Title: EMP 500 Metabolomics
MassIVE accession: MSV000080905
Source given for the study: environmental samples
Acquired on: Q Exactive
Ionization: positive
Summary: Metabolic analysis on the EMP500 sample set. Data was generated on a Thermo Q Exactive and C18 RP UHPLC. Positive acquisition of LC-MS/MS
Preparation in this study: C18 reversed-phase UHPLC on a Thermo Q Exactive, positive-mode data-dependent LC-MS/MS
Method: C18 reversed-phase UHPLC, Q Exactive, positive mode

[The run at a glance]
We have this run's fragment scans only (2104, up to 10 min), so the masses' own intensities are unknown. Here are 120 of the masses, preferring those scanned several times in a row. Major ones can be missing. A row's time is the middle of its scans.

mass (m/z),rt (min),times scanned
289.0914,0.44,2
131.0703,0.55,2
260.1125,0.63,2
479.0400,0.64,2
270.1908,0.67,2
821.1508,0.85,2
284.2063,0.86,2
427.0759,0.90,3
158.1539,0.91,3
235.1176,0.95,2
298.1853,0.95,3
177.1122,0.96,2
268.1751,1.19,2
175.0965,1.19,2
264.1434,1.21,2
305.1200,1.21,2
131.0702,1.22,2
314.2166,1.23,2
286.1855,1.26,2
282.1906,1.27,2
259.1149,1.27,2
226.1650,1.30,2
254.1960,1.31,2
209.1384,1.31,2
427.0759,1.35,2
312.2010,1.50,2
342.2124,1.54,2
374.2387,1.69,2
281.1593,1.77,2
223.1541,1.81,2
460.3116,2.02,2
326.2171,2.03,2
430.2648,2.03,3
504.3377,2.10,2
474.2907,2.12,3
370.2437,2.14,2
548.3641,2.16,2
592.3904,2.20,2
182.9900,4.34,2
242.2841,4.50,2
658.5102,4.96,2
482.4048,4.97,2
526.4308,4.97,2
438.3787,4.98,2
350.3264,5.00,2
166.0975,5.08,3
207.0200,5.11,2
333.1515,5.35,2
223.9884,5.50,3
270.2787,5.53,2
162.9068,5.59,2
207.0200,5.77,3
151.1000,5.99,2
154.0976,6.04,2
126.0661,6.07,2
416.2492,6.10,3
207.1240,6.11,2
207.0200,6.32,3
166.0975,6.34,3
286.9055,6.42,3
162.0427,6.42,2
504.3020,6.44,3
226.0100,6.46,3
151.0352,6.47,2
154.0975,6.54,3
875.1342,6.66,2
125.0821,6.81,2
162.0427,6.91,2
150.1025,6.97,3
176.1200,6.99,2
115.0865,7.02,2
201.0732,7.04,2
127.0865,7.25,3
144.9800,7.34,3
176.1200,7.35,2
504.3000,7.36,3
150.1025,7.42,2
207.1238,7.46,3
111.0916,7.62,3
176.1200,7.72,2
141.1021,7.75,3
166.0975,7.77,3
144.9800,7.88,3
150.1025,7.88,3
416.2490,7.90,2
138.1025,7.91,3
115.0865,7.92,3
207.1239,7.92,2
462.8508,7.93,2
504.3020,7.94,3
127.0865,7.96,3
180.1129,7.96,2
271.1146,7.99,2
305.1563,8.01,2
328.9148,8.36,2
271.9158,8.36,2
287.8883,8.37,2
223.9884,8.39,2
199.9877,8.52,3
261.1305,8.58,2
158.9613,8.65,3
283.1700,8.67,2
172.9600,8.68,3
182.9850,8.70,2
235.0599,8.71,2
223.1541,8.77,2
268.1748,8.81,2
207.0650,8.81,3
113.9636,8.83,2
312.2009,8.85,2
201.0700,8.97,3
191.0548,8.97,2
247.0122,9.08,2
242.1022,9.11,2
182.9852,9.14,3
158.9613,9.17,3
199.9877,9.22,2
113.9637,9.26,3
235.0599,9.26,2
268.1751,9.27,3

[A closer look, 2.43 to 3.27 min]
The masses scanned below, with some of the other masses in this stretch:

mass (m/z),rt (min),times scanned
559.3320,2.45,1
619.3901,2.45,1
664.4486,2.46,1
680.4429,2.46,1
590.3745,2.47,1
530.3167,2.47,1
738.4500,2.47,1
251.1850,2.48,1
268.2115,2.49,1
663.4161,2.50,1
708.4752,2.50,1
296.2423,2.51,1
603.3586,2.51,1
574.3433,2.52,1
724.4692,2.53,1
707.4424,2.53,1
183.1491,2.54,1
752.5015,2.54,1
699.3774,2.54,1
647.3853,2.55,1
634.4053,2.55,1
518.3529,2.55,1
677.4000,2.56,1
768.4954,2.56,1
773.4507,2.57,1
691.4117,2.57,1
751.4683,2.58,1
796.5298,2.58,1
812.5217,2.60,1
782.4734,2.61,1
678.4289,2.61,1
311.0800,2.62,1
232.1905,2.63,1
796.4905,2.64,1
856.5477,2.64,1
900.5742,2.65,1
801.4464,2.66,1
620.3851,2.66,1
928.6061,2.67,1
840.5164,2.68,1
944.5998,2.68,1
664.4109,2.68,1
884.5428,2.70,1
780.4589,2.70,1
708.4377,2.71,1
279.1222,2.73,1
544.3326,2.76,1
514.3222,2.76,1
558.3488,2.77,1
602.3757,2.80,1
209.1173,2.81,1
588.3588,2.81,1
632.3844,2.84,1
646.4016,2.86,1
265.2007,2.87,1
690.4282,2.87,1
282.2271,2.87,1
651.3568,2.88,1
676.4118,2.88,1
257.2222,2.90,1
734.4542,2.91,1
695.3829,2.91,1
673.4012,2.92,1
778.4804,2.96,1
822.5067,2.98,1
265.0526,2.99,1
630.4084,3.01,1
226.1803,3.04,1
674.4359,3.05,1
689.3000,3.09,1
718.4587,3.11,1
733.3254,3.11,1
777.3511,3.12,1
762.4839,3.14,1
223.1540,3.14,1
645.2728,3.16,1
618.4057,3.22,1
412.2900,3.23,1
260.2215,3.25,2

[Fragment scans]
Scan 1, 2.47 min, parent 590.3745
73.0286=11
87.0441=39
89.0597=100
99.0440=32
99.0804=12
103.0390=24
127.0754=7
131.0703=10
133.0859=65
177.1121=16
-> Ion C26H56NO13+, likely [M+NH4]+ of C26H52O13; structure open. (p = 0.97).
Peaks:
- m/z 177.1121 C8H17O4+
- m/z 131.0703 C6H11O3+
- m/z 127.0754 C7H11O2+
- m/z 103.0390 C4H7O3+
- m/z 99.0804 C6H11O+
- m/z 99.0440 C5H7O2+
- m/z 89.0597 C4H9O2+
- m/z 87.0441 C4H7O2+
- m/z 73.0286 C3H5O2+

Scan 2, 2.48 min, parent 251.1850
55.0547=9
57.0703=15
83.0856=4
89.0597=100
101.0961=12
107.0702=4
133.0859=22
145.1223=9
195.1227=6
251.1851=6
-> [M+H]+ of Tetraethyleneglycol monobutyl ether (C12H26O5); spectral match. CCCCOCCOCCOCCOCCO.
Peaks:
- m/z 251.1851 C12H27O5+ (precursor)
- m/z 195.1227 C8H19O5+ (*OCCOCCOCCOCCO)
- m/z 145.1223 C8H17O2+ (*CCOCCOCCCC)
- m/z 107.0702 C4H11O3+ (*OCCOCCO)
- m/z 101.0961 C6H13O+ (*CCOCCCC)
- m/z 89.0597 C4H9O2+ (*CCOCCO)
- m/z 83.0856 C6H11+
- m/z 57.0703 C4H9+ (*CCCC)
- m/z 55.0547 C4H7+

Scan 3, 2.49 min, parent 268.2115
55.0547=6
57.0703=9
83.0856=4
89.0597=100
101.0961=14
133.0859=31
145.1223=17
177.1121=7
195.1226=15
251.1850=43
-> Appears at about the same time as scan 2, and the two masses fit one molecule, C12H26O5, as [M+H]+ there and [M+NH4]+ here. Tetraethyleneglycol monobutyl ether, CCCCOCCOCCOCCOCCO; C12H26O5, [M+NH4]+. No standard was run. (p = 0.92).
Chance of each structure for C12H26O5 [M+NH4]+:
- Tetraethyleneglycol monobutyl ether, CCCCOCCOCCOCCOCCO (0.92)
- none of these (0.08)
Peaks:
- m/z 251.1850 C12H27O5+ (loss of NH3)
- m/z 195.1226 C8H19O5+ (*OCCOCCOCCOCCO)
- m/z 145.1223 C8H17O2+ (*CCOCCOCCCC)
- m/z 101.0961 C6H13O+ (*CCOCCCC)
- m/z 89.0597 C4H9O2+ (*CCOCCO)
- m/z 83.0856 C6H11+
- m/z 57.0703 C4H9+ (*CCCC)
- m/z 55.0547 C4H7+

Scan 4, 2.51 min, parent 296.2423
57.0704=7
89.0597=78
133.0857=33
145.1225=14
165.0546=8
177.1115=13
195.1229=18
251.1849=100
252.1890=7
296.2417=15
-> Ion C14H34NO5+, likely [M+NH4]+ of C14H30O5; structure open. (p = 0.96).
Chance of each structure for C14H30O5 [M+NH4]+:
- 1-[2-[2-[2-(2-ethoxyethoxy)ethoxy]ethoxy]ethoxy]butane, CCCCOCCOCCOCCOCCOCC (0.36)
- none of these (0.64)
Peaks:
- m/z 296.2417 C14H34NO5+ (precursor)
- m/z 251.1849 C12H27O5+ (loss of C2H7N)
- m/z 195.1229 C8H19O5+ (loss of C6H15N)
- m/z 145.1225 C8H17O2+
- m/z 89.0597 C4H9O2+
- m/z 57.0704 C4H9+

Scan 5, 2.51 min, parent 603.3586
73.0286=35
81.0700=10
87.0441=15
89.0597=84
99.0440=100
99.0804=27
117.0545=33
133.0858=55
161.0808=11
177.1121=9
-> Ion C27H55O14+, likely [M+H]+ of C27H54O14; structure open. (p = 0.80).
Peaks:
- m/z 177.1121 C8H17O4+
- m/z 161.0808 C7H13O4+
- m/z 117.0545 C5H9O3+
- m/z 99.0804 C6H11O+
- m/z 99.0440 C5H7O2+
- m/z 89.0597 C4H9O2+
- m/z 87.0441 C4H7O2+
- m/z 81.0700 C6H9+
- m/z 73.0286 C3H5O2+

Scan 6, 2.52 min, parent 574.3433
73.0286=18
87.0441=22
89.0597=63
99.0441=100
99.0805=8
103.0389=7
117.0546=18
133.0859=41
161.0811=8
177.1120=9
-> Tentatively C=CC(=O)OCCOCCOCCOCCOCCOCCOCCOCCOCCOCCOCCO (C25H48O13, [M+NH4]+). (p = 0.70).
Chance of each structure for C25H48O13 [M+NH4]+:
- C=CC(=O)OCCOCCOCCOCCOCCOCCOCCOCCOCCOCCOCCO (0.70)
- none of these (0.30)
Peaks:
- m/z 177.1120 C8H17O4+
- m/z 161.0811 C7H13O4+
- m/z 117.0546 C5H9O3+
- m/z 103.0389 C4H7O3+
- m/z 99.0805 C6H11O+
- m/z 99.0441 C5H7O2+
- m/z 89.0597 C4H9O2+
- m/z 87.0441 C4H7O2+
- m/z 73.0286 C3H5O2+

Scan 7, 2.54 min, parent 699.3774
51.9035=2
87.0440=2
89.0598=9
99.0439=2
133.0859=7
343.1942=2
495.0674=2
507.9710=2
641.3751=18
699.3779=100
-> Ion C30H60NaO16+, likely [M+Na]+ of C30H60O16; structure open. Another ion of the same compound would help confirm this. (p = 0.72).
Peaks:
- m/z 699.3779 C30H60NaO16+ (precursor)
- m/z 99.0439 C5H7O2+
- m/z 89.0598 C4H9O2+
- m/z 87.0440 C4H7O2+

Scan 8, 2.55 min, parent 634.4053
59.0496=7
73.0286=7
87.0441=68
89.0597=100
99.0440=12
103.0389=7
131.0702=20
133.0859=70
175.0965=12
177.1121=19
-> Fragments with one fitting formula: 131.0702 C6H11O3+, 103.0389 C4H7O3+, 99.0440 C5H7O2+, 89.0597 C4H9O2+, 87.0441 C4H7O2+, 73.0286 C3H5O2+, 59.0496 C3H7O+. Often a marker: 89.0597 (polyethylene glycol unit); isomers are possible. Ranked ion formulas (unconfirmed): C34H56N3O8+ 0.42. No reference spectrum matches.

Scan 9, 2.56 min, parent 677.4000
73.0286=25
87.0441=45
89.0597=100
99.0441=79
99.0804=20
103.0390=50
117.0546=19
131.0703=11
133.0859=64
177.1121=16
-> Fragments with one fitting formula: 131.0703 C6H11O3+, 117.0546 C5H9O3+, 103.0390 C4H7O3+, 99.0804 C6H11O+, 99.0441 C5H7O2+, 89.0597 C4H9O2+, 87.0441 C4H7O2+, 73.0286 C3H5O2+. Often a marker: 89.0597 (polyethylene glycol unit); isomers are possible. Ranked ion formulas (unconfirmed): C36H57N2O10+ 0.25. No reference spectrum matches.

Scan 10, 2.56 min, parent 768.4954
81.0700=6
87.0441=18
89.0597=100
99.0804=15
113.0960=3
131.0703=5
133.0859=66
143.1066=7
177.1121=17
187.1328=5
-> Ion C34H74NO17+, likely [M+NH4]+ of C34H70O17; structure open. (p = 0.92).
Chance of each structure for C34H70O17 [M+NH4]+:
- CCC(CO)(COCCOCCOCCOCCOCCOCCOCCO)COCCOCCOCCOCCOCCOCCOCCO (in silico) (0.07)
- CCC(COCCOCCOCCOCCO)(COCCOCCOCCOCCOCCO)COCCOCCOCCOCCOCCO (in silico) (0.04)
- none of these (0.89)
Peaks:
- m/z 187.1328 C10H19O3+
- m/z 177.1121 C8H17O4+
- m/z 143.1066 C8H15O2+
- m/z 131.0703 C6H11O3+
- m/z 99.0804 C6H11O+
- m/z 89.0597 C4H9O2+
- m/z 87.0441 C4H7O2+
- m/z 81.0700 C6H9+

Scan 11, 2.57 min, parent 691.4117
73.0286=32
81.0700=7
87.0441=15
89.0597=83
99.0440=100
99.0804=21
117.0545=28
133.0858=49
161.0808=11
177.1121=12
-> Ion formula probably C31H63O16+. Another ion of the same compound would help confirm this. (p = 0.82).
Peaks:
- m/z 177.1121 C8H17O4+
- m/z 161.0808 C7H13O4+
- m/z 117.0545 C5H9O3+
- m/z 99.0804 C6H11O+
- m/z 99.0440 C5H7O2+
- m/z 89.0597 C4H9O2+
- m/z 87.0441 C4H7O2+
- m/z 81.0700 C6H9+
- m/z 73.0286 C3H5O2+

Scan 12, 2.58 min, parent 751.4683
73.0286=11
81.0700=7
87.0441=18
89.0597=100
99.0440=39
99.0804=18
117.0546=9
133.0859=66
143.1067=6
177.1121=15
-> Comes out with scan 10, and together they fit one molecule, C34H70O17, as [M+NH4]+ there and [M+H]+ here. So this ion is probably C34H71O17+.
Peaks:
- m/z 177.1121 C8H17O4+
- m/z 143.1067 C8H15O2+
- m/z 117.0546 C5H9O3+
- m/z 99.0804 C6H11O+
- m/z 99.0440 C5H7O2+
- m/z 89.0597 C4H9O2+
- m/z 87.0441 C4H7O2+
- m/z 81.0700 C6H9+
- m/z 73.0286 C3H5O2+

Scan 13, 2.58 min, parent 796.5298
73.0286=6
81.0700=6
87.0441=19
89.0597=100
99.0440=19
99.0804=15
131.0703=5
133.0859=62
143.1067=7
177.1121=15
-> Ion formula probably C36H78NO17+. (p = 0.59).
Peaks:
- m/z 177.1121 C8H17O4+
- m/z 143.1067 C8H15O2+
- m/z 131.0703 C6H11O3+
- m/z 99.0804 C6H11O+
- m/z 99.0440 C5H7O2+
- m/z 89.0597 C4H9O2+
- m/z 87.0441 C4H7O2+
- m/z 81.0700 C6H9+
- m/z 73.0286 C3H5O2+

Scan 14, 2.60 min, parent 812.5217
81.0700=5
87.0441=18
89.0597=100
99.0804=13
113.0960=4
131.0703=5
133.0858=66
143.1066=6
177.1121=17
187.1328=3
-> Ion C36H78NO18+, likely [M+NH4]+ of C36H74O18; structure open. (p = 0.91).
Peaks:
- m/z 177.1121 C8H17O4+
- m/z 143.1066 C8H15O2+
- m/z 131.0703 C6H11O3+
- m/z 113.0960 C7H13O+
- m/z 99.0804 C6H11O+
- m/z 89.0597 C4H9O2+
- m/z 87.0441 C4H7O2+
- m/z 81.0700 C6H9+

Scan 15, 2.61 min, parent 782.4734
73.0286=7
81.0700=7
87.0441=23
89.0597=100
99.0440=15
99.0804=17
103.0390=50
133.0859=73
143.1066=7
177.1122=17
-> Ion C34H72NO18+, likely [M+NH4]+ of C34H68O18; structure open. (p = 0.95).
Peaks:
- m/z 177.1122 C8H17O4+
- m/z 143.1066 C8H15O2+
- m/z 103.0390 C4H7O3+
- m/z 99.0804 C6H11O+
- m/z 99.0440 C5H7O2+
- m/z 89.0597 C4H9O2+
- m/z 87.0441 C4H7O2+
- m/z 81.0700 C6H9+
- m/z 73.0286 C3H5O2+

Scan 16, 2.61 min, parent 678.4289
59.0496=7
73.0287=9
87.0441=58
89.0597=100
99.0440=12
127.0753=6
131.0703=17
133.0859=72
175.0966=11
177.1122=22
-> Ion C30H64NO15+, likely [M+NH4]+ of C30H60O15; structure open. (p = 0.96).
Peaks:
- m/z 177.1122 C8H17O4+
- m/z 175.0966 C8H15O4+
- m/z 131.0703 C6H11O3+
- m/z 127.0753 C7H11O2+
- m/z 99.0440 C5H7O2+
- m/z 89.0597 C4H9O2+
- m/z 87.0441 C4H7O2+
- m/z 73.0287 C3H5O2+
- m/z 59.0496 C3H7O+

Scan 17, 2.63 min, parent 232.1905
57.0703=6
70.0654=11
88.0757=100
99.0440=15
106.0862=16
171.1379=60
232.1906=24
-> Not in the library, but it fragments like Lauryl diethanolamide (CCCCCCCCCCCC(=O)N(CCO)CCO) offset by -56.0626 = -C4H8. So [M+H]+ of C12H25NO3. Most simply C4H8 fewer (shorter chain), position undetermined. Treat the relationship as a lead only.
Peaks:
- m/z 232.1906 C12H26NO3+ (precursor)
- m/z 171.1379 C10H19O2+ (loss of C2H7NO)
- m/z 106.0862 C4H12NO2+ (loss of C8H14O)
- m/z 88.0757 C4H10NO+ (loss of C8H16O2)
- m/z 70.0654 C4H8N+ (loss of C8H18O3)
- m/z 57.0703 C4H9+ (loss of C8H17NO3)

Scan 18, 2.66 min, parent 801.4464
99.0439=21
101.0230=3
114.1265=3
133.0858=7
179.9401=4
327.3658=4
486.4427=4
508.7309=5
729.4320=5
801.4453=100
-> Ion formula probably C35H70NaO18+. Another ion of the same compound would help confirm this. (p = 0.74).
Peaks:
- m/z 801.4453 C35H70NaO18+ (precursor)
- m/z 101.0230 C4H5O3+
- m/z 99.0439 C5H7O2+

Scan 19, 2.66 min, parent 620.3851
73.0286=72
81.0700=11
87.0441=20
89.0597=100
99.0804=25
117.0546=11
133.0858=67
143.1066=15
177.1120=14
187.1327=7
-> Ion C27H58NO14+, likely [M+NH4]+ of C27H54O14; structure open. (p = 0.96).
Peaks:
- m/z 187.1327 C10H19O3+
- m/z 177.1120 C8H17O4+
- m/z 143.1066 C8H15O2+
- m/z 117.0546 C5H9O3+
- m/z 99.0804 C6H11O+
- m/z 89.0597 C4H9O2+
- m/z 87.0441 C4H7O2+
- m/z 81.0700 C6H9+
- m/z 73.0286 C3H5O2+

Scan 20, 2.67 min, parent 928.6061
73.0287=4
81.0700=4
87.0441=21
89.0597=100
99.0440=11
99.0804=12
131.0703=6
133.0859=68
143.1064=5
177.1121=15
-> Fragments with one fitting formula: 131.0703 C6H11O3+, 99.0804 C6H11O+, 99.0440 C5H7O2+, 89.0597 C4H9O2+, 87.0441 C4H7O2+. Often a marker: 89.0597 (polyethylene glycol unit); isomers are possible. Formula: undetermined. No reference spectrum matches.

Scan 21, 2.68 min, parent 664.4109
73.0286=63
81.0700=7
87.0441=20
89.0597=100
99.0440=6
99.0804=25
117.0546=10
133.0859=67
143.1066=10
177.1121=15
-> Ion C29H62NO15+, likely [M+NH4]+ of C29H58O15; structure open. (p = 0.94).
Chance of each structure for C29H58O15 [M+NH4]+:
- CCOC(=O)CCOCCOCCOCCOCCOCCOCCOCCOCCOCCOCCOCCOCCO (0.14)
- CC1(C)OCC(COCOCCOCCOCCOCCOCCOCCOCCOCCOCCOCCOCCO)O1 (0.07)
- OCCOCCOCCOCCOCCOCCOCCOCCOCCOCCOCCOCCOCCOCC1CO1 (0.04)
- none of these (0.75)
Peaks:
- m/z 177.1121 C8H17O4+
- m/z 143.1066 C8H15O2+
- m/z 117.0546 C5H9O3+
- m/z 99.0804 C6H11O+
- m/z 99.0440 C5H7O2+
- m/z 89.0597 C4H9O2+
- m/z 87.0441 C4H7O2+
- m/z 81.0700 C6H9+
- m/z 73.0286 C3H5O2+

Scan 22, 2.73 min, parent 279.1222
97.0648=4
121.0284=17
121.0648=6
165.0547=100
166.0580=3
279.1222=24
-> Composition C15H19O5+; not identified further. (p = 1.00).
Peaks:
- m/z 279.1222 C15H19O5+ (precursor)
- m/z 165.0547 C9H9O3+ (loss of C6H10O2)
- m/z 121.0648 C8H9O+ (loss of C7H10O4)
- m/z 121.0284 C7H5O2+ (loss of C8H14O3)

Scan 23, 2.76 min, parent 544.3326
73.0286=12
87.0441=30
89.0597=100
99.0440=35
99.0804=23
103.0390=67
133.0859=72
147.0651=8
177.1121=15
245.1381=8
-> Ion C24H50NO12+, likely [M+NH4]+ of C24H46O12; structure open. (p = 0.99).
Peaks:
- m/z 245.1381 C12H21O5+
- m/z 177.1121 C8H17O4+
- m/z 147.0651 C6H11O4+
- m/z 103.0390 C4H7O3+
- m/z 99.0804 C6H11O+
- m/z 99.0440 C5H7O2+
- m/z 89.0597 C4H9O2+
- m/z 87.0441 C4H7O2+
- m/z 73.0286 C3H5O2+

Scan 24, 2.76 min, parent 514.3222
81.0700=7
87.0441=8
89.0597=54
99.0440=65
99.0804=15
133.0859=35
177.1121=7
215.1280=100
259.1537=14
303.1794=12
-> Ion C23H48NO11+, likely [M+NH4]+ of C23H44O11; structure open. (p = 0.93).
Peaks:
- m/z 259.1537 C13H23O5+
- m/z 215.1280 C11H19O4+
- m/z 177.1121 C8H17O4+
- m/z 99.0804 C6H11O+
- m/z 99.0440 C5H7O2+
- m/z 89.0597 C4H9O2+
- m/z 87.0441 C4H7O2+
- m/z 81.0700 C6H9+

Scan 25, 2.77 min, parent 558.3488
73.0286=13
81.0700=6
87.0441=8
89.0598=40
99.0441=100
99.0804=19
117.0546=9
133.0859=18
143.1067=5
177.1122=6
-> Ion C25H52NO12+, likely [M+NH4]+ of C25H48O12; structure open. (p = 0.97).
Peaks:
- m/z 177.1122 C8H17O4+
- m/z 143.1067 C8H15O2+
- m/z 117.0546 C5H9O3+
- m/z 99.0804 C6H11O+
- m/z 99.0441 C5H7O2+
- m/z 89.0598 C4H9O2+
- m/z 87.0441 C4H7O2+
- m/z 81.0700 C6H9+
- m/z 73.0286 C3H5O2+

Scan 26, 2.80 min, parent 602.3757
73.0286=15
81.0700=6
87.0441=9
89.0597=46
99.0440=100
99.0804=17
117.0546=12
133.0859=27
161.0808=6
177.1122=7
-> Ion C27H56NO13+, likely [M+NH4]+ of C27H52O13; structure open. (p = 0.98).
Peaks:
- m/z 177.1122 C8H17O4+
- m/z 161.0808 C7H13O4+
- m/z 117.0546 C5H9O3+
- m/z 99.0804 C6H11O+
- m/z 99.0440 C5H7O2+
- m/z 89.0597 C4H9O2+
- m/z 87.0441 C4H7O2+
- m/z 81.0700 C6H9+
- m/z 73.0286 C3H5O2+

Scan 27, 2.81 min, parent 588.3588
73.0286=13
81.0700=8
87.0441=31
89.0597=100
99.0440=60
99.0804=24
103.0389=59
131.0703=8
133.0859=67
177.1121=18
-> Formula only (level 4): C26H50O13, [M+NH4]+.
Peaks:
- m/z 177.1121 C8H17O4+
- m/z 131.0703 C6H11O3+
- m/z 103.0389 C4H7O3+
- m/z 99.0804 C6H11O+
- m/z 99.0440 C5H7O2+
- m/z 89.0597 C4H9O2+
- m/z 87.0441 C4H7O2+
- m/z 81.0700 C6H9+
- m/z 73.0286 C3H5O2+

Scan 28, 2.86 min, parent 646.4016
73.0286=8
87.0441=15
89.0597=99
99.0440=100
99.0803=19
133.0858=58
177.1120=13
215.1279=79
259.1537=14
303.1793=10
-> Ion C29H60NO14+, likely [M+NH4]+ of C29H56O14; structure open. (p = 0.95).
Chance of each structure for C29H56O14 [M+NH4]+:
- C#CCOCCOCCOCCOCCOCCOCCOCCOCCOCCOCCOCCOCCOCCO (0.21)
- none of these (0.79)
Peaks:
- m/z 303.1793 C15H27O6+
- m/z 259.1537 C13H23O5+
- m/z 215.1279 C11H19O4+
- m/z 177.1120 C8H17O4+
- m/z 99.0803 C6H11O+
- m/z 99.0440 C5H7O2+
- m/z 89.0597 C4H9O2+
- m/z 87.0441 C4H7O2+
- m/z 73.0286 C3H5O2+

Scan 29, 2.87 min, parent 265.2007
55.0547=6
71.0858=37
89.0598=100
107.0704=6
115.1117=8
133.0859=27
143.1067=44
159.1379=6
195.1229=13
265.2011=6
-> Level 3: related to the [M+H]+ ion of Tetraethyleneglycol monobutyl ether, CCCCOCCOCCOCCOCCO, with +CH2 (+14.0157 Da). That gives C13H28O5 ([M+H]+). Most simply one more CH2 (methylated form or homolog), position undetermined. Treat the relationship as a lead only.
Peaks:
- m/z 265.2011 C13H29O5+ (precursor)
- m/z 195.1229 C8H19O5+ (loss of C5H10)
- m/z 159.1379 C9H19O2+ (loss of C4H10O3)
- m/z 115.1117 C7H15O+ (loss of C6H14O4)
- m/z 107.0704 C4H11O3+ (loss of C9H18O2)
- m/z 89.0598 C4H9O2+ (loss of C9H20O3)
- m/z 71.0858 C5H11+ (loss of C8H18O5)
- m/z 55.0547 C4H7+

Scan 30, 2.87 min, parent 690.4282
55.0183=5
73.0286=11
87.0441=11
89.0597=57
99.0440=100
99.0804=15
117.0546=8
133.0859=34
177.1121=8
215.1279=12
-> Ion C31H64NO15+, likely [M+NH4]+ of C31H60O15; structure open. (p = 0.98).
Chance of each structure for C31H60O15 [M+NH4]+:
- C#CCOCCOCCOCCOCCOCCOCCOCCOCCOCCOCCOCCOCCOCCOCCO (0.19)
- C=CC(=O)OCCOCCOCCOCCOCCOCCOCCOCCOCCOCCOCCOCCOCCOCC (0.06)
- none of these (0.75)
Peaks:
- m/z 215.1279 C11H19O4+
- m/z 177.1121 C8H17O4+
- m/z 117.0546 C5H9O3+
- m/z 99.0804 C6H11O+
- m/z 99.0440 C5H7O2+
- m/z 89.0597 C4H9O2+
- m/z 87.0441 C4H7O2+
- m/z 73.0286 C3H5O2+
- m/z 55.0183 C3H3O+

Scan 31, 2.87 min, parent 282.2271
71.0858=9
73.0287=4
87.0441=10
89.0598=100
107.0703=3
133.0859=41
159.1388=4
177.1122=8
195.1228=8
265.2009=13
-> Elutes with scan 29, and the two masses fit one molecule, C13H28O5, as [M+H]+ there and [M+NH4]+ here. The ion is then C13H32NO5+.
Peaks:
- m/z 265.2009 C13H29O5+ (loss of NH3)
- m/z 195.1228 C8H19O5+ (loss of C5H13N)
- m/z 89.0598 C4H9O2+
- m/z 87.0441 C4H7O2+
- m/z 71.0858 C5H11+

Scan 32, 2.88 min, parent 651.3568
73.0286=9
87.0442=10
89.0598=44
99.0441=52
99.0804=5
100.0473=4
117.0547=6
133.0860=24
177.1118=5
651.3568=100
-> Comes out with scan 28, and together they fit one molecule, C29H56O14, as [M+NH4]+ there and [M+Na]+ here. So this ion is probably C29H56NaO14+.
Peaks:
- m/z 651.3568 C29H56NaO14+ (precursor)
- m/z 177.1118 C8H17O4+
- m/z 117.0547 C5H9O3+
- m/z 99.0804 C6H11O+
- m/z 99.0441 C5H7O2+
- m/z 89.0598 C4H9O2+
- m/z 87.0442 C4H7O2+
- m/z 73.0286 C3H5O2+

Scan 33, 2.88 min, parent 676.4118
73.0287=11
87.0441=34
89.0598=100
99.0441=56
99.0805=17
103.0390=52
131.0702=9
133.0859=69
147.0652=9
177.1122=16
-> Ion C30H62NO15+, likely [M+NH4]+ of C30H58O15; structure open. (p = 0.99).
Peaks:
- m/z 177.1122 C8H17O4+
- m/z 147.0652 C6H11O4+
- m/z 131.0702 C6H11O3+
- m/z 103.0390 C4H7O3+
- m/z 99.0805 C6H11O+
- m/z 99.0441 C5H7O2+
- m/z 89.0598 C4H9O2+
- m/z 87.0441 C4H7O2+
- m/z 73.0287 C3H5O2+

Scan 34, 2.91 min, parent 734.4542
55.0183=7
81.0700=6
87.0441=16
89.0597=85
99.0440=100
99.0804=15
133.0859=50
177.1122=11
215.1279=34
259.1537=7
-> Ion C33H68NO16+, likely [M+NH4]+ of C33H64O16; structure open. (p = 0.96).
Peaks:
- m/z 259.1537 C13H23O5+
- m/z 215.1279 C11H19O4+
- m/z 177.1122 C8H17O4+
- m/z 99.0804 C6H11O+
- m/z 99.0440 C5H7O2+
- m/z 89.0597 C4H9O2+
- m/z 87.0441 C4H7O2+
- m/z 81.0700 C6H9+
- m/z 55.0183 C3H3O+

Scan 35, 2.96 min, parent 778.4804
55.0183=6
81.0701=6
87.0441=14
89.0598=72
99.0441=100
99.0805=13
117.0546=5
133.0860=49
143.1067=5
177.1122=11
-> Ion C35H72NO17+, likely [M+NH4]+ of C35H68O17; structure open. (p = 0.98).
Chance of each structure for C35H68O17 [M+NH4]+:
- C#CCOCCOCCOCCOCCOCCOCCOCCOCCOCCOCCOCCOCCOCCOCCOCCOCCO (0.16)
- none of these (0.84)
Peaks:
- m/z 177.1122 C8H17O4+
- m/z 143.1067 C8H15O2+
- m/z 117.0546 C5H9O3+
- m/z 99.0805 C6H11O+
- m/z 99.0441 C5H7O2+
- m/z 89.0598 C4H9O2+
- m/z 87.0441 C4H7O2+
- m/z 81.0701 C6H9+
- m/z 55.0183 C3H3O+

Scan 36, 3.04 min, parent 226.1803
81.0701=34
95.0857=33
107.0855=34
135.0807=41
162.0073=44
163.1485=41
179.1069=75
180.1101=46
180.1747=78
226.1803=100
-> Composition C13H24NO2+; not identified further. (p = 1.00).
Peaks:
- m/z 226.1803 C13H24NO2+ (precursor)
- m/z 180.1747 C12H22N+ (loss of CH2O2)
- m/z 163.1485 C12H19+ (loss of CH5NO2)
- m/z 107.0855 C8H11+ (loss of C5H13NO2)
- m/z 95.0857 C7H11+ (loss of C6H13NO2)
- m/z 81.0701 C6H9+ (loss of C7H15NO2)

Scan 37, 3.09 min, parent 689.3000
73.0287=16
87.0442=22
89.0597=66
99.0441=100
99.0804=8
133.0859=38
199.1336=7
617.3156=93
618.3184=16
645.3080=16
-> Fragments with one fitting formula: 99.0804 C6H11O+, 99.0441 C5H7O2+, 89.0597 C4H9O2+, 87.0442 C4H7O2+, 73.0287 C3H5O2+. Often a marker: 89.0597 (polyethylene glycol unit); isomers are possible. Ranked ion formulas (unconfirmed): C30H50NaO16+ 0.20. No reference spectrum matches.

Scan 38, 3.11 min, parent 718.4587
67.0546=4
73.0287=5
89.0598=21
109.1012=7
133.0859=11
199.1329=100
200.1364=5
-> Ion C33H68NO15+, likely [M+NH4]+ of C33H64O15; structure open. (p = 0.74).
Peaks:
- m/z 199.1329 C11H19O3+
- m/z 109.1012 C8H13+
- m/z 89.0598 C4H9O2+
- m/z 73.0287 C3H5O2+
- m/z 67.0546 C5H7+

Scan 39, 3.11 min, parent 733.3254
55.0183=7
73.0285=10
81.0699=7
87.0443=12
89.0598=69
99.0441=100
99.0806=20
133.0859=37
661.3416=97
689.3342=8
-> Fragments with one fitting formula: 99.0806 C6H11O+, 99.0441 C5H7O2+, 89.0598 C4H9O2+, 87.0443 C4H7O2+, 81.0699 C6H9+, 73.0285 C3H5O2+, 55.0183 C3H3O+. Often a marker: 89.0598 (polyethylene glycol unit); isomers are possible. Ranked ion formulas (unconfirmed): C32H54NaO17+ 0.24. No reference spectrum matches.

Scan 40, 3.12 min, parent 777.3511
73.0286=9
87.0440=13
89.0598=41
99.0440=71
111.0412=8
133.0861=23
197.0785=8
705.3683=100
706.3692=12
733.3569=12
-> Fragments with one fitting formula: 99.0440 C5H7O2+, 89.0598 C4H9O2+, 87.0440 C4H7O2+, 73.0286 C3H5O2+. Often a marker: 89.0598 (polyethylene glycol unit); isomers are possible. Formula: undetermined. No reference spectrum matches.

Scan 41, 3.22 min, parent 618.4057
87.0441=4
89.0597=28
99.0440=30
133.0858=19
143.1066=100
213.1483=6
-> Likely CCCCCC(=O)OCCOCCOCCOCCOCCOCCOCCOCCOCCOCCOCCO (C28H56O13, [M+NH4]+). (p = 0.71).
Chance of each structure for C28H56O13 [M+NH4]+:
- CCCCCC(=O)OCCOCCOCCOCCOCCOCCOCCOCCOCCOCCOCCO (0.71)
- CCC(C)(C)C(=O)OCCOCCOCCOCCOCCOCCOCCOCCOCCOCCOCCO (0.03)
- none of these (0.26)
Peaks:
- m/z 213.1483 C12H21O3+
- m/z 143.1066 C8H15O2+ (*CCOC(=O)CCCCC)
- m/z 99.0440 C5H7O2+
- m/z 89.0597 C4H9O2+ (*CCOCCO)
- m/z 87.0441 C4H7O2+

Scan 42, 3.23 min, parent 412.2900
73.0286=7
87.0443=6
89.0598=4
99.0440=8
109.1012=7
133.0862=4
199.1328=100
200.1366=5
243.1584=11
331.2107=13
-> Ranked ion formulas (unconfirmed): C19H42NO8+ 0.73. The first would be C19H38O8 as [M+NH4]+. Under C19H42NO8+: peaks explained: 331.2107 C17H31O6+, 199.1328 C11H19O3+, 109.1012 C8H13+, 99.0440 C5H7O2+, 89.0598 C4H9O2+, 87.0443 C4H7O2+, 73.0286 C3H5O2+. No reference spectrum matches.

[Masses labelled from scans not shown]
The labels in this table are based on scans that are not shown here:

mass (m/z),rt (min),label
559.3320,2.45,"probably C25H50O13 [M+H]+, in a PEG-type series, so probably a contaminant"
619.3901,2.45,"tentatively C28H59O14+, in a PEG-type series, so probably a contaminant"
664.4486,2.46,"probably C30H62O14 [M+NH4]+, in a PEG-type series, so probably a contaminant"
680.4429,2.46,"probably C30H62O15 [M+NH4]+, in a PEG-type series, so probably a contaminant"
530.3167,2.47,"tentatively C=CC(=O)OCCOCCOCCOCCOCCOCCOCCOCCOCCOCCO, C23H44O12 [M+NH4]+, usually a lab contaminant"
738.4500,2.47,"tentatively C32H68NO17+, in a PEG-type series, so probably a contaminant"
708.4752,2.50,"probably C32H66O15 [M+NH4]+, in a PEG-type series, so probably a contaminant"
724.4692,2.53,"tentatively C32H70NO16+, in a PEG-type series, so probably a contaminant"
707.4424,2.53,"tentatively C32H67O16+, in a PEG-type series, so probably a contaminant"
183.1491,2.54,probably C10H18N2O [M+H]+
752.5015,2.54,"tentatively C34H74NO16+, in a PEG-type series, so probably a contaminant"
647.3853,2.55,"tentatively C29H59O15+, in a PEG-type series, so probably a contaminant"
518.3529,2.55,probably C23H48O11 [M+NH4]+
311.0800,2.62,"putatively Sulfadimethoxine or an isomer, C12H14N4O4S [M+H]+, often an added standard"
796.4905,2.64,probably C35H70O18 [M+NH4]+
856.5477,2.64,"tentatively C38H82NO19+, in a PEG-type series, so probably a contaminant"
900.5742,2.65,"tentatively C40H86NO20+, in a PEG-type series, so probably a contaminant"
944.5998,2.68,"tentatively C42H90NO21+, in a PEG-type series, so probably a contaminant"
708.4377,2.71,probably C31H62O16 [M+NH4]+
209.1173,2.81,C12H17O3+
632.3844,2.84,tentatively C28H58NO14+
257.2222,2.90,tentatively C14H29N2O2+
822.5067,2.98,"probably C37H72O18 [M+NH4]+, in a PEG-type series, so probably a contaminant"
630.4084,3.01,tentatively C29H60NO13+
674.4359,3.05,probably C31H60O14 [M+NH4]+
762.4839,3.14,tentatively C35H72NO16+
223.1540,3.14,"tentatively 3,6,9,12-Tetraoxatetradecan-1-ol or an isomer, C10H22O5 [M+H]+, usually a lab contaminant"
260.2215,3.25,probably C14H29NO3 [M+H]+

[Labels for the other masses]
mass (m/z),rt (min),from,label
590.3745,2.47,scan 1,probably C26H52O13 [M+NH4]+
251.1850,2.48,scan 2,"putatively Tetraethyleneglycol monobutyl ether, C12H26O5 [M+H]+, usually a lab contaminant"
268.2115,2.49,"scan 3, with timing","probably [M+NH4]+ of the molecule that gives 251.1850 (putatively Tetraethyleneglycol monobutyl ether), usually a lab contaminant"
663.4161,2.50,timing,"probably [M+H]+ of the molecule that gives 680.4429 (C30H62O15), in a PEG-type series, so probably a contaminant"
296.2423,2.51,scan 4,probably C14H30O5 [M+NH4]+
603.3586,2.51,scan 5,"probably C27H54O14 [M+H]+, in a PEG-type series, so probably a contaminant"
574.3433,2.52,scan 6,"tentatively C=CC(=O)OCCOCCOCCOCCOCCOCCOCCOCCOCCOCCOCCO, C25H48O13 [M+NH4]+, usually a lab contaminant"
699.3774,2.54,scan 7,probably C30H60O16 [M+Na]+
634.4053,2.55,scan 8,unlabelled
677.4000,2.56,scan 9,unlabelled
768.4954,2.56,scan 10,"probably C34H70O17 [M+NH4]+, in a PEG-type series, so probably a contaminant"
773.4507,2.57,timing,"probably [M+Na]+ of the molecule that gives 768.4954 (C34H70O17), in a PEG-type series, so probably a contaminant"
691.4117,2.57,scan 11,"tentatively C31H63O16+, in a PEG-type series, so probably a contaminant"
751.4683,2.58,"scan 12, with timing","probably [M+H]+ of the molecule that gives 768.4954 (C34H70O17), in a PEG-type series, so probably a contaminant"
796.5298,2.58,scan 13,"tentatively C36H78NO17+, in a PEG-type series, so probably a contaminant"
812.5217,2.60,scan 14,"probably C36H74O18 [M+NH4]+, in a PEG-type series, so probably a contaminant"
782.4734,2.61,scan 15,"probably C34H68O18 [M+NH4]+, in a PEG-type series, so probably a contaminant"
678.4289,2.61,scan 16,probably C30H60O15 [M+NH4]+
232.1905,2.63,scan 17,probably C12H25NO3 [M+H]+
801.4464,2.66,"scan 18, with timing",probably [M+Na]+ of the molecule that gives 796.4905 (C35H70O18)
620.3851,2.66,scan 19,probably C27H54O14 [M+NH4]+
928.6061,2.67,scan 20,unlabelled
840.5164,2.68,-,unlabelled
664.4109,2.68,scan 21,probably C29H58O15 [M+NH4]+
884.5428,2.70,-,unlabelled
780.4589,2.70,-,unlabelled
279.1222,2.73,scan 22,C15H19O5+
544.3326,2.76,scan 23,probably C24H46O12 [M+NH4]+
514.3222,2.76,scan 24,"probably C23H44O11 [M+NH4]+, in a PEG-type series, so probably a contaminant"
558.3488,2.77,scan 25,"probably C25H48O12 [M+NH4]+, in a PEG-type series, so probably a contaminant"
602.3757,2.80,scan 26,"probably C27H52O13 [M+NH4]+, in a PEG-type series, so probably a contaminant"
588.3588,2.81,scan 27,probably C26H50O13 [M+NH4]+
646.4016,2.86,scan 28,"probably C29H56O14 [M+NH4]+, in a PEG-type series, so probably a contaminant"
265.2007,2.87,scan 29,probably C13H28O5 [M+H]+
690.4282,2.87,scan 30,"probably C31H60O15 [M+NH4]+, in a PEG-type series, so probably a contaminant"
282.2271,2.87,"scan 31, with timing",probably [M+NH4]+ of the molecule that gives 265.2007 (C13H28O5)
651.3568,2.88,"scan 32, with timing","probably [M+Na]+ of the molecule that gives 646.4016 (C29H56O14), in a PEG-type series, so probably a contaminant"
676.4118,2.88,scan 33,probably C30H58O15 [M+NH4]+
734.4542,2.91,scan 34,"probably C33H64O16 [M+NH4]+, in a PEG-type series, so probably a contaminant"
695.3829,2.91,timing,"probably [M+Na]+ of the molecule that gives 690.4282 (C31H60O15), in a PEG-type series, so probably a contaminant"
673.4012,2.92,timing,"probably [M+H]+ of the molecule that gives 690.4282 (C31H60O15), in a PEG-type series, so probably a contaminant"
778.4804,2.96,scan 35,"probably C35H68O17 [M+NH4]+, in a PEG-type series, so probably a contaminant"
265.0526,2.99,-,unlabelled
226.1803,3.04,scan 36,C13H24NO2+
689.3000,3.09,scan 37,unlabelled
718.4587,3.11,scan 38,probably C33H64O15 [M+NH4]+
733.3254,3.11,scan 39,unlabelled
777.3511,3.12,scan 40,unlabelled
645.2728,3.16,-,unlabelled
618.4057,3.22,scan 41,"likely CCCCCC(=O)OCCOCCOCCOCCOCCOCCOCCOCCOCCOCCOCCO, C28H56O13 [M+NH4]+, usually a lab contaminant"
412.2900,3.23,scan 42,unlabelled

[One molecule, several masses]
- At 2.46 min, 2 masses probably come from one molecule, C30H62O15, in a PEG-type series, so probably a contaminant: 680.4429 [M+NH4]+ and 663.4161 [M+H]+.
- At 2.48 min, 2 masses probably come from one molecule, putatively Tetraethyleneglycol monobutyl ether (C12H26O5), usually a lab contaminant: 251.1850 [M+H]+ and 268.2115 [M+NH4]+.
- At 2.56 min, 3 masses probably come from one molecule, C34H70O17, in a PEG-type series, so probably a contaminant: 768.4954 [M+NH4]+, 751.4683 [M+H]+ and 773.4507 [M+Na]+.
- At 2.64 min, 2 masses probably come from one molecule, C35H70O18: 796.4905 [M+NH4]+ and 801.4464 [M+Na]+.
- At 2.86 min, 2 masses probably come from one molecule, C29H56O14, in a PEG-type series, so probably a contaminant: 646.4016 [M+NH4]+ and 651.3568 [M+Na]+.
- At 2.87 min, 2 masses probably come from one molecule, C13H28O5: 265.2007 [M+H]+ and 282.2271 [M+NH4]+.
- At 2.87 min, 3 masses probably come from one molecule, C31H60O15, in a PEG-type series, so probably a contaminant: 690.4282 [M+NH4]+, 673.4012 [M+H]+ and 695.3829 [M+Na]+.